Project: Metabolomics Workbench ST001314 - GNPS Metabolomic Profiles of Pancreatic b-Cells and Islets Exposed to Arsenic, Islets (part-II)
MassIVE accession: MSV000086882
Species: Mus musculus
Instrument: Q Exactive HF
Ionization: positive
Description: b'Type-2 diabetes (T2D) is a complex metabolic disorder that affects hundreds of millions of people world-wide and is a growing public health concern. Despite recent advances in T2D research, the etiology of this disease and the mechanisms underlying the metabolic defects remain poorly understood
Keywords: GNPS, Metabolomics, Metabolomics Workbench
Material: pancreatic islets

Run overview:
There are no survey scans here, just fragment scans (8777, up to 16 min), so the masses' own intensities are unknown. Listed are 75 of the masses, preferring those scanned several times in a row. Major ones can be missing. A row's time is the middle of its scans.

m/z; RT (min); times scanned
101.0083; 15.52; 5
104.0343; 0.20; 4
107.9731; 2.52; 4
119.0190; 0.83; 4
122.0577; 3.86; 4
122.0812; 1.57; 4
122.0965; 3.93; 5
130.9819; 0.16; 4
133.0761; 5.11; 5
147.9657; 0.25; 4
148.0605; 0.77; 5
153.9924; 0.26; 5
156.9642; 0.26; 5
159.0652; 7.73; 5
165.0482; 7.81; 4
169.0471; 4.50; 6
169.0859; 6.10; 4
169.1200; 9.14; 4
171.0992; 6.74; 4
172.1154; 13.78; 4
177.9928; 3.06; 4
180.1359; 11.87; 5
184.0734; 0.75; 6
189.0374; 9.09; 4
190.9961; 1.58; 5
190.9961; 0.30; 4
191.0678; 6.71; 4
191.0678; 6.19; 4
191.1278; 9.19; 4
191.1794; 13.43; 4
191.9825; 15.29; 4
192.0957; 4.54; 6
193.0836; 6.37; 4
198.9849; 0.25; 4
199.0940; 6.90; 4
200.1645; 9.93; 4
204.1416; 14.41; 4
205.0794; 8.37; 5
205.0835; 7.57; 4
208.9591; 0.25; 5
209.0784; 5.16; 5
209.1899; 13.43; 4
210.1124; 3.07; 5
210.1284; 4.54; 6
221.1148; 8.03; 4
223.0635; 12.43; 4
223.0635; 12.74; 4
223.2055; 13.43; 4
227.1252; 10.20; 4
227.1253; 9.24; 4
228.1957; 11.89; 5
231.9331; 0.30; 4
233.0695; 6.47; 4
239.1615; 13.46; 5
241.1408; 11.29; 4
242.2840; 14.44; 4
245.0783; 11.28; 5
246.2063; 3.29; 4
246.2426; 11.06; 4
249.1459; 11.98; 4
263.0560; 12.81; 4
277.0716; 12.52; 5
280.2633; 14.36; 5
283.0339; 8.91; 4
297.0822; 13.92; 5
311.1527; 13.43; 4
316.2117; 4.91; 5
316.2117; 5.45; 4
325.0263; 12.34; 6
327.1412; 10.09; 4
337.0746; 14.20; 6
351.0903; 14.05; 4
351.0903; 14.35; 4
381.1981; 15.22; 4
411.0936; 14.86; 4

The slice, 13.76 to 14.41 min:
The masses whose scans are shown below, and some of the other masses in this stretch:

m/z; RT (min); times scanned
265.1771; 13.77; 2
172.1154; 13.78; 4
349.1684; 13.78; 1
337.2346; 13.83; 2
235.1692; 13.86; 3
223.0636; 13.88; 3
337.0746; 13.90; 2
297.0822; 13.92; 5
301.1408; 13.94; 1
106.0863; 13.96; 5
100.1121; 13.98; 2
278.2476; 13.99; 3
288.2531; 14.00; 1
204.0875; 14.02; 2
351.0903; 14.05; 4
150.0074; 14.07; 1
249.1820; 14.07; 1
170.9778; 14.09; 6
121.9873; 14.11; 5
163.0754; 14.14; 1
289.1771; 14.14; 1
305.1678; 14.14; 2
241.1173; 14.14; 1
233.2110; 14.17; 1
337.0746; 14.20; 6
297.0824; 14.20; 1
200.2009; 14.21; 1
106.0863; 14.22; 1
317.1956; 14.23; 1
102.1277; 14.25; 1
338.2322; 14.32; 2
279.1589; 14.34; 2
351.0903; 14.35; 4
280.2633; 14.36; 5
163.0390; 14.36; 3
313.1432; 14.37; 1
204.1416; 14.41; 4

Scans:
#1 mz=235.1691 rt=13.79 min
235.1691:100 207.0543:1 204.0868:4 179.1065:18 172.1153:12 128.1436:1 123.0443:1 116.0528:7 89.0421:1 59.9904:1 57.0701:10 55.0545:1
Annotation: Composition C15H23O2+; not identified further. Possibly formed in the source.
Annotated peaks: 55.0545 C4H7+ (loss of C11H16O2); 57.0701 C4H9+ (loss of C11H14O2); 123.0443 C7H7O2+ (loss of C8H16); 179.1065 C11H15O2+ (loss of C4H8); 235.1691 C15H23O2+ (precursor)

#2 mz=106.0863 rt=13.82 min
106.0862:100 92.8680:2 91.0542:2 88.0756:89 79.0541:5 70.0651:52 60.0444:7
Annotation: Diethanolamine, OCCNCCO; C4H11NO2, [M+H]+. No standard was run.
Annotated peaks: 60.0444 C2H6NO+ (loss of C2H6O); 70.0651 C4H8N+ (loss of 2 H2O); 88.0756 C4H10NO+ (loss of H2O); 106.0862 C4H12NO2+ (precursor)
Structure candidates for C4H11NO2 [M+H]+, most likely first: 0.92 Diethanolamine, OCCNCCO; 0.08 other

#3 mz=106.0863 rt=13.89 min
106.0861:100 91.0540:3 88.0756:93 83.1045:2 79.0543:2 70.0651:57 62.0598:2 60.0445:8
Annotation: Diethanolamine, OCCNCCO; C4H11NO2, [M+H]+. No standard was run. Class: Organonitrogen compounds.
Annotated peaks: 60.0445 C2H6NO+ (loss of C2H6O); 70.0651 C4H8N+ (loss of 2 H2O); 88.0756 C4H10NO+ (loss of H2O); 106.0861 C4H12NO2+ (precursor)
Structure candidates for C4H11NO2 [M+H]+, most likely first: 0.92 Diethanolamine, OCCNCCO; 0.08 other

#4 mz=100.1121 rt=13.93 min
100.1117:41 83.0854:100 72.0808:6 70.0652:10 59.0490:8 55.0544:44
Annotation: Composition C6H14N+; not identified further.
Annotated peaks: 55.0544 C4H7+ (loss of C2H7N); 70.0652 C4H8N+ (loss of C2H6); 72.0808 C4H10N+ (loss of C2H4); 83.0854 C6H11+ (loss of NH3); 100.1117 C6H14N+ (precursor)

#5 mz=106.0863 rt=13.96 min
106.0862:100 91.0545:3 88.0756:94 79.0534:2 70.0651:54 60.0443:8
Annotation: Composition C4H12NO2+; not identified further. Class: Organonitrogen compounds. Possibly formed in the source.
Annotated peaks: 60.0443 C2H6NO+ (loss of C2H6O); 70.0651 C4H8N+ (loss of 2 H2O); 88.0756 C4H10NO+ (loss of H2O); 106.0862 C4H12NO2+ (precursor)

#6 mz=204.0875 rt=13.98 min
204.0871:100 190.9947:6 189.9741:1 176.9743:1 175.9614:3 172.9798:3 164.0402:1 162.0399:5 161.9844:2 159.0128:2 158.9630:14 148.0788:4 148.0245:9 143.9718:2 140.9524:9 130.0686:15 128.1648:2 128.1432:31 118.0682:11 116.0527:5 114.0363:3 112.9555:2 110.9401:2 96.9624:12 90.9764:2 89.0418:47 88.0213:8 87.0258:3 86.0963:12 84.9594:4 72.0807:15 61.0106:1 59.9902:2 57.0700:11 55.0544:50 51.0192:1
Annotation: Composition C9H18NS2+; not identified further.
Annotated peaks: 55.0544 C4H7+ (loss of C5H11NS2); 57.0700 C4H9+ (loss of C5H9NS2); 59.9902 CH2NS+ (loss of C8H16S); 72.0807 C4H10N+ (loss of C5H8S2); 86.0963 C5H12N+ (loss of C4H6S2); 87.0258 C4H7S+ (loss of C5H11NS); 88.0213 C3H6NS+ (loss of C6H12S); 89.0418 C4H9S+ (loss of C5H9NS); 114.0363 C5H8NS+ (loss of C4H10S); 116.0527 C5H10NS+ (loss of C4H8S); 118.0682 C5H12NS+ (loss of C4H6S); 128.1432 C8H18N+ (loss of CS2); 130.0686 C6H12NS+ (loss of C3H6S); 148.0245 C5H10NS2+ (loss of C4H8); 162.0399 C6H12NS2+ (loss of C3H6); 204.0871 C9H18NS2+ (precursor)

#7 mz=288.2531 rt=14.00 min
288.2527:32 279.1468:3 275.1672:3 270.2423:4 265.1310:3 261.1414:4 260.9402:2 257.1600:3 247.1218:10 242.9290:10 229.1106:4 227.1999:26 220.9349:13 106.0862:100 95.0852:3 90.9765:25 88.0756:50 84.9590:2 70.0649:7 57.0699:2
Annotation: Lauryl diethanolamide, CCCCCCCCCCCC(=O)N(CCO)CCO or a close isomer (C16H33NO3, [M+H]+). Class: Fatty Acyls.
Annotated peaks: 70.0649 C4H8N+; 88.0756 C4H10NO+; 106.0862 C4H12NO2+ (loss of C12H22O); 227.1999 C14H27O2+ (loss of C2H7NO); 288.2527 C16H34NO3+ (precursor)

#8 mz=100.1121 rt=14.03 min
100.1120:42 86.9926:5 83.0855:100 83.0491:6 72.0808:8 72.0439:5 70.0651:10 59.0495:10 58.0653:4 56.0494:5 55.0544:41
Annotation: Composition C6H14N+; not identified further.
Annotated peaks: 55.0544 C4H7+ (loss of C2H7N); 56.0494 C3H6N+ (loss of C3H8); 58.0653 C3H8N+ (loss of C3H6); 70.0651 C4H8N+ (loss of C2H6); 72.0808 C4H10N+ (loss of C2H4); 83.0855 C6H11+ (loss of NH3); 100.1120 C6H14N+ (precursor)

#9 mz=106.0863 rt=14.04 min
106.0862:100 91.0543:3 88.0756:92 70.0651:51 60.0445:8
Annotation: Diethanolamine, OCCNCCO; C4H11NO2, [M+H]+. No standard was run.
Annotated peaks: 60.0445 C2H6NO+ (loss of C2H6O); 70.0651 C4H8N+ (loss of 2 H2O); 88.0756 C4H10NO+ (loss of H2O); 106.0862 C4H12NO2+ (precursor)
Structure candidates for C4H11NO2 [M+H]+, most likely first: 0.92 Diethanolamine, OCCNCCO; 0.08 other

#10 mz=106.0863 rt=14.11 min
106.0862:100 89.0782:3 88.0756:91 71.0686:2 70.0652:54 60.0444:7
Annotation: Composition C4H12NO2+; not identified further.
Annotated peaks: 60.0444 C2H6NO+ (loss of C2H6O); 70.0652 C4H8N+ (loss of 2 H2O); 88.0756 C4H10NO+ (loss of H2O); 106.0862 C4H12NO2+ (precursor)

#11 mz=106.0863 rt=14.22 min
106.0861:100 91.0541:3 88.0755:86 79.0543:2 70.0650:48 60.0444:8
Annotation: Composition C4H12NO2+; not identified further.
Annotated peaks: 60.0444 C2H6NO+ (loss of C2H6O); 70.0650 C4H8N+ (loss of 2 H2O); 88.0755 C4H10NO+ (loss of H2O); 106.0861 C4H12NO2+ (precursor)

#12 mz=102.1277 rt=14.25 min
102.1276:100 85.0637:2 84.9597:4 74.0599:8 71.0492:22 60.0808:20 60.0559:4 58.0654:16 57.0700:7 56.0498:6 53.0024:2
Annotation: Composition C6H16N+; not identified further.

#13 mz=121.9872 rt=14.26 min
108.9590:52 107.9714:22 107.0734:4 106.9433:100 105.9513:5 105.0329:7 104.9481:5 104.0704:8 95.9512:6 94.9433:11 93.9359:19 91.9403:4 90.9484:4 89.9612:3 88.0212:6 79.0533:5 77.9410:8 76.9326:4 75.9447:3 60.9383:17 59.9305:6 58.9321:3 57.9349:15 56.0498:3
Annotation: Reads as inorganic or metal-containing ion.

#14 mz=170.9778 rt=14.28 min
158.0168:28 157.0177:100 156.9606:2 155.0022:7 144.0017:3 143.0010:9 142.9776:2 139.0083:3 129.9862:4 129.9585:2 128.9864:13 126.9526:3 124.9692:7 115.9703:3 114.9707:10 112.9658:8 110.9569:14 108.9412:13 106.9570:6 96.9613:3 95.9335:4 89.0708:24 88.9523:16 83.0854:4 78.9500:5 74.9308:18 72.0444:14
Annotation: Neutral losses: C2H4O2 to 110.9569. No formula scored well. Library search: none.

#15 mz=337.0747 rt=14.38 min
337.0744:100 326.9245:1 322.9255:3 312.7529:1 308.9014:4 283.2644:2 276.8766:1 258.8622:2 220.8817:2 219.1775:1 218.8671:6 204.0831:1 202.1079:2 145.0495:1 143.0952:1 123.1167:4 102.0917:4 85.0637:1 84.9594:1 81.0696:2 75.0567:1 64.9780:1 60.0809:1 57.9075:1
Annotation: No formula scored well. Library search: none.

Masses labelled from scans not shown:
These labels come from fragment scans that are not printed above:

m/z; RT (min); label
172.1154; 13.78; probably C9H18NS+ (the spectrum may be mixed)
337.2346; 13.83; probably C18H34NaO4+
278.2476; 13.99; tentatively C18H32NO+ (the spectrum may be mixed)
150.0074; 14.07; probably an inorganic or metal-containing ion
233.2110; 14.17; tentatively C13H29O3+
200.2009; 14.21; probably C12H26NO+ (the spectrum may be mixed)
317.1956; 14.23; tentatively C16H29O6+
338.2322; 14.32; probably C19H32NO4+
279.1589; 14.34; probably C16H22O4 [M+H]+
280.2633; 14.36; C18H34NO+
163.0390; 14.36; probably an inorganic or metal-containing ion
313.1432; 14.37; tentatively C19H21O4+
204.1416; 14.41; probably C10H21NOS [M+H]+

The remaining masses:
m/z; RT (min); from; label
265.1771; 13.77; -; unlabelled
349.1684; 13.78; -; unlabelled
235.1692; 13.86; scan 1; probably C15H23O2+
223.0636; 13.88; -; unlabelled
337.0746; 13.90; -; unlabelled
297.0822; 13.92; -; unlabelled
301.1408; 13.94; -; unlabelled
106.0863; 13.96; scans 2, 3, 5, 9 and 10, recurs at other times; Diethanolamine, C4H11NO2 [M+H]+, usually a lab contaminant (perhaps background, or a peak's tail)
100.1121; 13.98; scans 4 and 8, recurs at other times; C6H14N+ (perhaps background, or a peak's tail)
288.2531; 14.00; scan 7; Lauryl diethanolamide or an isomer, C16H33NO3 [M+H]+, usually a lab contaminant
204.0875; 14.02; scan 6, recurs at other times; C9H18NS2+ (perhaps background, or a peak's tail)
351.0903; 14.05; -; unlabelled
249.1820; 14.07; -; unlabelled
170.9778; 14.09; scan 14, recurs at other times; unlabelled (perhaps background, or a peak's tail)
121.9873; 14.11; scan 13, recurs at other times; probably an inorganic or metal-containing ion (perhaps background, or a peak's tail)
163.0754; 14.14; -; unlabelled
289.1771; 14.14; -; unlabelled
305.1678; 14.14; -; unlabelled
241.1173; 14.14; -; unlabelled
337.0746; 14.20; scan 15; unlabelled
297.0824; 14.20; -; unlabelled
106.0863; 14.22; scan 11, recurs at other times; C4H12NO2+ (perhaps background, or a peak's tail)
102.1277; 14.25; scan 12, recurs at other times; probably C6H16N+ (perhaps background, or a peak's tail)
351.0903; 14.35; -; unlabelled